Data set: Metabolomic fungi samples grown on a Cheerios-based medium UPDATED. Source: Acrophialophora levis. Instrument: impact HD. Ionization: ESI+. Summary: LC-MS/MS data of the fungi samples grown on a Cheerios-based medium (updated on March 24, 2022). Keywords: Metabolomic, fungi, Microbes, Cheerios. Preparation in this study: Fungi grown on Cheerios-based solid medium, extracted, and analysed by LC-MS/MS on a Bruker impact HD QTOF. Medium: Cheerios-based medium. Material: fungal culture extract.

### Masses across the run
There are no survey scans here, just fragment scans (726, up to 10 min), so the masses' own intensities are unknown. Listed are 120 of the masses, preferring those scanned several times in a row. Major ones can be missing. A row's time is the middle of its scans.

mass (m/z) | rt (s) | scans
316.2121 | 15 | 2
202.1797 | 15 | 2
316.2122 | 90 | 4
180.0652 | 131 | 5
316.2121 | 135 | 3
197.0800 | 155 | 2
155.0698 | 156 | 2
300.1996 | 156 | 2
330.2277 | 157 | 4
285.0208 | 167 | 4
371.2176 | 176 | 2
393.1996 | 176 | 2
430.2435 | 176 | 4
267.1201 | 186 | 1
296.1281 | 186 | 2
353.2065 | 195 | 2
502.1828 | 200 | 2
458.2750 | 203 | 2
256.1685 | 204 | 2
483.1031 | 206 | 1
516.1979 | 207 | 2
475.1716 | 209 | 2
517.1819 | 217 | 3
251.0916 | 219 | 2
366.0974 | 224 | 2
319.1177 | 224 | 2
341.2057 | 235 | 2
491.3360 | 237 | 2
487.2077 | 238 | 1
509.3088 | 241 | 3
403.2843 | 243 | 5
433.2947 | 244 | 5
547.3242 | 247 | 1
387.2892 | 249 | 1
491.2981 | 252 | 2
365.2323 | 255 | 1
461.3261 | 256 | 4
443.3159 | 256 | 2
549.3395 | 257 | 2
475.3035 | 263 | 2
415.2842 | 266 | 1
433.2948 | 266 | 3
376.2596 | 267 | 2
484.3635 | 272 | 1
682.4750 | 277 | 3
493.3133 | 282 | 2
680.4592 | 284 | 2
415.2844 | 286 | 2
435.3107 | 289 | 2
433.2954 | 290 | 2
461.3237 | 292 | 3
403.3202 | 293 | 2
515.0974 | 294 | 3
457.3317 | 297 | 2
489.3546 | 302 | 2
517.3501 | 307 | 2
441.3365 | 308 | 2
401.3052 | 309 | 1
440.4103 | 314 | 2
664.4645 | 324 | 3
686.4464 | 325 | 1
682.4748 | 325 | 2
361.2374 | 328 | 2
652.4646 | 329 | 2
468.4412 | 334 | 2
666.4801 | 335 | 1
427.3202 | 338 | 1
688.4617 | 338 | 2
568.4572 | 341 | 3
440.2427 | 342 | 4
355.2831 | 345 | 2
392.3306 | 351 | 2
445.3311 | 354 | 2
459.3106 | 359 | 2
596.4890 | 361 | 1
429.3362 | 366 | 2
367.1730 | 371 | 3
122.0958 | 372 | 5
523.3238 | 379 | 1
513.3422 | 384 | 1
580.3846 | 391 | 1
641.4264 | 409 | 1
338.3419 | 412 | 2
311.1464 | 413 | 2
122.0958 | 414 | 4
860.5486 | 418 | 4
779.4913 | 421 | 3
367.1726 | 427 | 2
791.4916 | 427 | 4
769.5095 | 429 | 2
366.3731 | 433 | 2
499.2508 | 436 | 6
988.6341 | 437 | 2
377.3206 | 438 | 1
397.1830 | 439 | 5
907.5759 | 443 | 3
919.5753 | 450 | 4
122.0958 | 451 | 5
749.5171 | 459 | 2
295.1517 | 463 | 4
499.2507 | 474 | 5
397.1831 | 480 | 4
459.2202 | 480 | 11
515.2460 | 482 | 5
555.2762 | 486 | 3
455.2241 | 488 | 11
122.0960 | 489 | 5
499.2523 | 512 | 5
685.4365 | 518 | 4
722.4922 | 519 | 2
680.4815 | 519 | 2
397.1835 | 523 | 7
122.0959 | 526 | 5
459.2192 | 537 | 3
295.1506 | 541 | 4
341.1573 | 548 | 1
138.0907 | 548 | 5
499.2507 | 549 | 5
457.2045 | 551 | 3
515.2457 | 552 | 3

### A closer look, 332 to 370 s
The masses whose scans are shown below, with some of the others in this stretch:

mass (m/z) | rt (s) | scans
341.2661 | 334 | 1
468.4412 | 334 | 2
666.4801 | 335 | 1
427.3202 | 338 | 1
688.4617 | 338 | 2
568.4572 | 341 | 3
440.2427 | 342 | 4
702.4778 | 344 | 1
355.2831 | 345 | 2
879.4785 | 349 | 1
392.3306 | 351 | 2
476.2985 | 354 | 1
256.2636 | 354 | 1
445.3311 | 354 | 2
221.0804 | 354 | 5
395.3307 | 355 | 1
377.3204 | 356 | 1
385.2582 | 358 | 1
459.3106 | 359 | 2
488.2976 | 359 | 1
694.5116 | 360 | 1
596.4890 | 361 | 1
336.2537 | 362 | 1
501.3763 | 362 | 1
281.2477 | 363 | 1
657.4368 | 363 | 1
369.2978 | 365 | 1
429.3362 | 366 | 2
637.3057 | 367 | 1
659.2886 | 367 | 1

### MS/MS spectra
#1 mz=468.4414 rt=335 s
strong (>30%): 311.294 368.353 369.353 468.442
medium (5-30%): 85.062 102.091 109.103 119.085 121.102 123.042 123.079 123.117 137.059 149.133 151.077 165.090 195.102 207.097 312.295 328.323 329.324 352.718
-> Ion formula C29H58NO3+; adduct and structure open. This scan alone may not settle the call.

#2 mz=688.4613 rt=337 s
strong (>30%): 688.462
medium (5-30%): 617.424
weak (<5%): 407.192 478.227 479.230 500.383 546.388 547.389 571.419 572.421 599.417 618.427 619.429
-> Likely formula C35H63N5O7 ([M+Na]+, ion C35H63N5NaO7+).
Possible structures for C35H63N5O7 [M+Na]+ (probability):
CCCCCCCC(C)CC(C)C1OC(=O)C(C)NC(=O)C(C)NC(=O)C(CC(C)C)NC(=O)C(C(C)C)NC(=O)CNC(=O)C1C (in silico) (0.14)
CC(C)CCCCC(C)(C)CCCC1CC(=O)NCC(=O)NC(C(C)C)C(=O)NC(CC(C)C)C(=O)NC(C)C(=O)NC(C)C(=O)O1 (0.08)
not listed (0.78)
Peak assignments:
688.462 = C35H63N5NaO7+ precursor
599.417 = C34H55N4O5+
478.227 = C20H33N5NaO7+
407.192 = C19H27N4O6+

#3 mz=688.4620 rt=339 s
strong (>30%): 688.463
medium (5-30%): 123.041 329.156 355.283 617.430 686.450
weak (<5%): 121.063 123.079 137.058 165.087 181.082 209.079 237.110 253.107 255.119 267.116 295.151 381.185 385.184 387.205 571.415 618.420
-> Likely formula C35H63N5O7 ([M+Na]+, ion C35H63N5NaO7+). This scan alone may not settle the call.
Possible structures for C35H63N5O7 [M+Na]+ (probability):
CCCCCCCC(C)CC(C)C1OC(=O)C(C)NC(=O)C(C)NC(=O)C(CC(C)C)NC(=O)C(C(C)C)NC(=O)CNC(=O)C1C (in silico) (0.11)
CC(C)CCCCC(C)(C)CCCC1CC(=O)NCC(=O)NC(C(C)C)C(=O)NC(CC(C)C)C(=O)NC(C)C(=O)NC(C)C(=O)O1 (0.06)
not listed (0.83)
Peak assignments:
688.463 = C35H63N5NaO7+ precursor
385.184 = C18H26N4NaO4+
381.185 = C16H28N3NaO6+•
295.151 = C14H24NaO5+
267.116 = C21H15+
253.107 = C14H13N4O+
165.087 = C5H13N2O4+
121.063 = C6H10NaO+

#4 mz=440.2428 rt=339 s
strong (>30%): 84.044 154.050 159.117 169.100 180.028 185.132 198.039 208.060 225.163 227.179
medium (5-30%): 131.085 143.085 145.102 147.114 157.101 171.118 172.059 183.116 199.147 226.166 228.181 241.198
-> Tentative composition C26H34NO5+.
Peak assignments:
227.179 = C17H23+
225.163 = C17H21+
208.060 = C10H10NO4+
199.147 = C15H19+
198.039 = C8H8NO5+
185.132 = C14H17+
183.116 = C14H15+
180.028 = C8H6NO4+
172.059 = C7H10NO4+
169.100 = C13H13+
159.117 = C12H15+
157.101 = C12H13+
154.050 = C7H8NO3+
145.102 = C11H13+
143.085 = C11H11+
131.085 = C10H11+
84.044 = C4H6NO+

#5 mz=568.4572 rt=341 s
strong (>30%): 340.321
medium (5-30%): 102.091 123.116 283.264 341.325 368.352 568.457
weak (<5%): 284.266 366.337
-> Likely formula C33H61NO6 ([M+H]+, ion C33H62NO6+). This scan alone may not settle the call.
Possible structures for C33H61NO6 [M+H]+ (probability):
CCCCCCCCCCCCCCCCCC(=O)OCCN1C(C)(C)CC(OC(=O)CCC(=O)O)CC1(C)C (in silico) (0.15)
not listed (0.85)
Peak assignments:
568.457 = C33H62NO6+ precursor
368.352 = C23H46NO2+
366.337 = C23H44NO2+
340.321 = C21H42NO2+
123.116 = C9H15+
102.091 = C5H12NO+

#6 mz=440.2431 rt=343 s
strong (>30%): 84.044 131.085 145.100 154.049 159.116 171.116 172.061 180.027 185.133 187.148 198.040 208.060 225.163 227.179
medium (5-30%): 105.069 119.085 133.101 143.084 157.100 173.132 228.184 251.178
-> Tentative composition C26H34NO5+.
Peak assignments:
251.178 = C19H23+
227.179 = C17H23+
225.163 = C17H21+
208.060 = C10H10NO4+
198.040 = C8H8NO5+
187.148 = C14H19+
185.133 = C14H17+
173.132 = C13H17+
172.061 = C7H10NO4+
171.116 = C13H15+
159.116 = C12H15+
157.100 = C12H13+
154.049 = C7H8NO3+
145.100 = C11H13+
133.101 = C10H13+
131.085 = C10H11+
119.085 = C9H11+
105.069 = C8H9+
84.044 = C4H6NO+

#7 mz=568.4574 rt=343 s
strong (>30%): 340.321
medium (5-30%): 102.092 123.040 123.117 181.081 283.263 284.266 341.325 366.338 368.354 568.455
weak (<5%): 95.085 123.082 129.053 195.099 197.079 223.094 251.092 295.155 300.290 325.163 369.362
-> Likely formula C33H61NO6 ([M+H]+, ion C33H62NO6+). This scan alone may not settle the call.
Possible structures for C33H61NO6 [M+H]+ (probability):
CCCCCCCCCCCCCCCCCC(=O)OCCN1C(C)(C)CC(OC(=O)CCC(=O)O)CC1(C)C (in silico) (0.15)
not listed (0.85)
Peak assignments:
568.455 = C33H62NO6+ precursor
340.321 = C21H42NO2+
283.263 = C18H35O2+
197.079 = C10H13O4+
129.053 = C6H9O3+
123.117 = C9H15+
102.092 = C5H12NO+

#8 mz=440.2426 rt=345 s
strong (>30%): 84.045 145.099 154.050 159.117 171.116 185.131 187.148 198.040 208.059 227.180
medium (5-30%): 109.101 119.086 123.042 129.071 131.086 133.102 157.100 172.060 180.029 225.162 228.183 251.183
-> Tentative composition C26H34NO5+.
Peak assignments:
225.162 = C17H21+
208.059 = C10H10NO4+
187.148 = C14H19+
185.131 = C14H17+
180.029 = C8H6NO4+
172.060 = C7H10NO4+
171.116 = C13H15+
159.117 = C12H15+
157.100 = C12H13+
131.086 = C10H11+
119.086 = C9H11+
109.101 = C8H13+
84.045 = C4H6NO+

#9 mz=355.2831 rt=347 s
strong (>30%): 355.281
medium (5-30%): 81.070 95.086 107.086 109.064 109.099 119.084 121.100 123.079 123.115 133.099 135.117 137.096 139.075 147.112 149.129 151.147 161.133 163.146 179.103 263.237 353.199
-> Tentative composition C21H39O4+.

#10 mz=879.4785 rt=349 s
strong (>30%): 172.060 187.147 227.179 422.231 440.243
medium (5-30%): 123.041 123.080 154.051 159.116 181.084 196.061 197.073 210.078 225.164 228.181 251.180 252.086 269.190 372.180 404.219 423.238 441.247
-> Possibly a dimer of the ion at 440.243. Fragments with one fitting formula: 159.116 C12H15+.

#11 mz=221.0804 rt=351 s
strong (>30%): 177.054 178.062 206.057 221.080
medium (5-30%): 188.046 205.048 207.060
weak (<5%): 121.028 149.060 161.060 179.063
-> Tentative: Eugenitin (C12H12O4, [M+H]+), c1(C)c(OC)cc2oc(C)cc(=O)c2c1O, or a close isomer.
Peak assignments:
221.080 = C12H13O4+ precursor
206.057 = C11H10O4+•
205.048 = C11H9O4+ (loss of CH4)
178.062 = C10H10O3+•
177.054 = C10H9O3+ (loss of C2H4O)
161.060 = C10H9O2+ (loss of C2H4O2)
149.060 = C9H9O2+ (loss of C3H4O2)

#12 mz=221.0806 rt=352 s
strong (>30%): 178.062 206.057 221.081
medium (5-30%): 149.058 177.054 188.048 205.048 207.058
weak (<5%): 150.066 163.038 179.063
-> [M+H]+ of C12H12O4; probably Eugenitin, COc1cc2oc(C)cc(=O)c2c(O)c1C or a near isomer. Likely class: Benzopyrans.
Possible structures for C12H12O4 [M+H]+ (probability):
Eugenitin, COc1cc2oc(C)cc(=O)c2c(O)c1C (0.37)
2,6-dimethyl-5-methoxyl-7-hydroxylchromone, COc1c(C)c(O)cc2oc(C)cc(=O)c12 (0.06)
Isoeugenitin, COc1cc(O)c2c(=O)cc(C)oc2c1C (0.04)
not listed (0.53)
Peak assignments:
221.081 = C12H13O4+ precursor
206.057 = C11H10O4+•
178.062 = C10H10O3+•
177.054 = C10H9O3+ (loss of C2H4O)
149.058 = C9H9O2+ (loss of C3H4O2)

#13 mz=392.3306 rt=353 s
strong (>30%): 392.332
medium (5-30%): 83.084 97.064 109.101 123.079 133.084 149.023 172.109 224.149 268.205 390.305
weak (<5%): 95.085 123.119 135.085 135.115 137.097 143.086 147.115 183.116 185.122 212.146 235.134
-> Fragments with one fitting formula: 143.086 C11H11+, 109.101 C8H13+, 95.085 C7H11+.

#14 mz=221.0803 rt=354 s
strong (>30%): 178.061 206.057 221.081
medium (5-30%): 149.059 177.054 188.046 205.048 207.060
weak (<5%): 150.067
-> C12H12O4, [M+H]+: Eugenitin or an isomer (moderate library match). c12cc(OC)c(C)c(O)c1c(=O)cc(C)o2.
Peak assignments:
221.081 = C12H13O4+ precursor
206.057 = C11H10O4+•
205.048 = C11H9O4+ (loss of CH4)
178.061 = C10H10O3+•
177.054 = C10H9O3+ (loss of C2H4O)
149.059 = C9H9O2+ (loss of C3H4O2)

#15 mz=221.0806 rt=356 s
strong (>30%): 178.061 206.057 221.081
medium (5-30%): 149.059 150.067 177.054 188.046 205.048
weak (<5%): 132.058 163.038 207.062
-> C12H12O4, [M+H]+: Eugenitin or an isomer (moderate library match). c1c(C)oc2cc(OC)c(C)c(O)c2c1=O.
Peak assignments:
221.081 = C12H13O4+ precursor
206.057 = C11H10O4+•
205.048 = C11H9O4+ (loss of CH4)
178.061 = C10H10O3+•
177.054 = C10H9O3+ (loss of C2H4O)
149.059 = C9H9O2+ (loss of C3H4O2)

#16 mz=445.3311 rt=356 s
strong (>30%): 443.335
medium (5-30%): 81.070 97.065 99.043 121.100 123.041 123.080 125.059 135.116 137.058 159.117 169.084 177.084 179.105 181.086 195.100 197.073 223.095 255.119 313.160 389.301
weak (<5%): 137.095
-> Tentative composition C28H45O4+. Some main peaks are unassigned, so the spectrum may be mixed.

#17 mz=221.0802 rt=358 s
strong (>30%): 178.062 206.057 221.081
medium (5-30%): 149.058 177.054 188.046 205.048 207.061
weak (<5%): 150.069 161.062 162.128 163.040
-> [M+H]+ of C12H12O4. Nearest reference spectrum Eugenitin, COc1cc2oc(C)cc(=O)c2c(O)c1C; the fit is partial, so an isomer is as likely. Ambiguous: 5,7-Dimethoxy-4-methylcoumarin (COc1cc(OC)c2c(C)cc(=O)oc2c1) fits too.
Peak assignments:
221.081 = C12H13O4+ precursor
206.057 = C11H10O4+•
205.048 = C11H9O4+ (loss of CH4)
178.062 = C10H10O3+•
177.054 = C10H9O3+ (loss of C2H4O)
149.058 = C9H9O2+ (loss of C3H4O2)

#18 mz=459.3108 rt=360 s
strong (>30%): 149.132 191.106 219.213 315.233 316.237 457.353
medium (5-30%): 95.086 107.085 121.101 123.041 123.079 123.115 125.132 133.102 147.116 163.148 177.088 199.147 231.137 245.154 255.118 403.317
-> Likely formula C28H42O5 ([M+H]+, ion C28H43O5+).
Possible structures for C28H42O5 [M+H]+ (probability):
Chaxine B, CC(C)C(C)C=CC(C)C1CCC2C(=CC(=O)OC3(C)CCC(O)CC3=O)C(=O)CCC21C (0.31)
not listed (0.69)
Peak assignments:
403.317 = C26H43O3+ (loss of C2O2)
245.154 = C16H21O2+
231.137 = C15H19O2+
199.147 = C15H19+
191.106 = C12H15O2+
163.148 = C12H19+
149.132 = C11H17+
147.116 = C11H15+
133.102 = C10H13+
125.132 = C9H17+
121.101 = C9H13+
107.085 = C8H11+
95.086 = C7H11+

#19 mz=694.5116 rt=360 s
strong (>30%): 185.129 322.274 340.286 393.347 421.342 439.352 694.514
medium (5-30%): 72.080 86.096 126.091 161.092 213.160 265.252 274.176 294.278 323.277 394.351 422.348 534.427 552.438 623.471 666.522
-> Fragments with one fitting formula: 161.092 C6H13N2O3+, 126.091 C7H12NO+, 86.096 C5H12N+, 72.080 C4H10N+. Commonly read as 86.096 (leucine or isoleucine immonium), though other structures fit.

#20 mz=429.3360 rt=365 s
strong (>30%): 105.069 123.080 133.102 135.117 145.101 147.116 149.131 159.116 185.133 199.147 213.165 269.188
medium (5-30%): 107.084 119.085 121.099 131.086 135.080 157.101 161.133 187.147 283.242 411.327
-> Likely formula C28H44O3 ([M+H]+, ion C28H45O3+).
Peak assignments:
269.188 = C19H25O+
199.147 = C15H19+
187.147 = C14H19+
161.133 = C12H17+
159.116 = C12H15+
157.101 = C12H13+
147.116 = C11H15+
145.101 = C11H13+
135.117 = C10H15+
135.080 = C9H11O+
131.086 = C10H11+
119.085 = C9H11+
107.084 = C8H11+
105.069 = C8H9+

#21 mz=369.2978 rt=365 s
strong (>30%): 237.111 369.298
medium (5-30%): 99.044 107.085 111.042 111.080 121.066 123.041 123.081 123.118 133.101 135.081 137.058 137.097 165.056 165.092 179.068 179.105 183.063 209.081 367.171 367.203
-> Fragments with one fitting formula: 133.101 C10H13+, 111.080 C7H11O+, 107.085 C8H11+, 99.044 C5H7O2+.

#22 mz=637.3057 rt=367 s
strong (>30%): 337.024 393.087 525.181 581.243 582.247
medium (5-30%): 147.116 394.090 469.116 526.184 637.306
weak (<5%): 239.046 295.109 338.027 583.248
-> Tentative composition C33H51O8P2+.
Possible structures for C33H50O8P2 [M+H]+ (probability):
CC(C)(C)c1ccc(OP2(=O)OCC3(CO2)COP(=O)(Oc2ccc(C(C)(C)C)cc2C(C)(C)C)OC3)c(C(C)(C)C)c1 (0.47)
not listed (0.53)
Peak assignments:
637.306 = C33H51O8P2+ precursor
581.243 = C29H43O8P2+ (loss of C4H8)
525.181 = C25H35O8P2+
469.116 = C21H27O8P2+
393.087 = C15H23O8P2+
337.024 = C18H10O5P+
239.046 = C11H12O4P+
147.116 = C11H15+

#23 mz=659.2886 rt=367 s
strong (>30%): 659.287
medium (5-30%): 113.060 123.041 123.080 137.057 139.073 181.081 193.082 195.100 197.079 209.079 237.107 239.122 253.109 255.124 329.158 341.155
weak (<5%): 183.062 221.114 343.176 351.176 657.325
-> No annotation.

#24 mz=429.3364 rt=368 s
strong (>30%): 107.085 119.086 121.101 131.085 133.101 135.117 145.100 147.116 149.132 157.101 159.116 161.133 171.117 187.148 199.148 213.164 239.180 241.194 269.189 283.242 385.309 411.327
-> Likely formula C28H44O3 ([M+H]+, ion C28H45O3+).
Peak assignments:
385.309 = C26H41O2+ (loss of C2H4O)
283.242 = C21H31+
269.189 = C19H25O+
241.194 = C18H25+
239.180 = C18H23+
199.148 = C15H19+
187.148 = C14H19+
171.117 = C13H15+
159.116 = C12H15+
157.101 = C12H13+
149.132 = C11H17+
147.116 = C11H15+
145.100 = C11H13+
135.117 = C10H15+
133.101 = C10H13+
131.085 = C10H11+
121.101 = C9H13+
119.086 = C9H11+
107.085 = C8H11+

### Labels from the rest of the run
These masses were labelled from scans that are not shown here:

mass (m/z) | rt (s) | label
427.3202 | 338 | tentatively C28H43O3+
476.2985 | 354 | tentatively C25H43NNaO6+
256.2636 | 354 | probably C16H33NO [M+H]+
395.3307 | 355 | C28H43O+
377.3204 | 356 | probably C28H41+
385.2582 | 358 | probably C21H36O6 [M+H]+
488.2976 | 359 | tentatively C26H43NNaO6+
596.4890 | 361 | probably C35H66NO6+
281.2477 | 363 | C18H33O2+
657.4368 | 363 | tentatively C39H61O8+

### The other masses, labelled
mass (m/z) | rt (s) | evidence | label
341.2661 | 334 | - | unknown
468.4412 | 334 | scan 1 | probably C29H58NO3+
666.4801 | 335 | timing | probably [M+H]+ of the molecule that gives 688.4617 (C35H63N5O7)
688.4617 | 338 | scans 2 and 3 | probably C35H63N5O7 [M+Na]+
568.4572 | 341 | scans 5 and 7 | probably C33H61NO6 [M+H]+
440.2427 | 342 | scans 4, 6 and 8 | tentatively C26H34NO5+
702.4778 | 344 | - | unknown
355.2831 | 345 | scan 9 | tentatively C21H39O4+
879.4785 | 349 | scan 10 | unknown
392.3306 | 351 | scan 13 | unknown
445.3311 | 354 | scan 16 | tentatively C28H45O4+ (the spectrum may be mixed)
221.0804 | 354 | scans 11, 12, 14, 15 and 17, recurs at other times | likely Eugenitin or an isomer, C12H12O4 [M+H]+ (perhaps background, or a peak's tail)
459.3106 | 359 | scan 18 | probably C28H42O5 [M+H]+
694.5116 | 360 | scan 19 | unknown
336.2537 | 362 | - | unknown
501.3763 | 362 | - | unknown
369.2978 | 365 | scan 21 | unknown
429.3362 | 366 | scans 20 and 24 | probably C28H44O3 [M+H]+
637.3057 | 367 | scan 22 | tentatively C33H51O8P2+
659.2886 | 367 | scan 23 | unknown

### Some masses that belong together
- At 338 s, 2 masses probably come from one molecule, C35H63N5O7: 688.4617 [M+Na]+ and 666.4801 [M+H]+.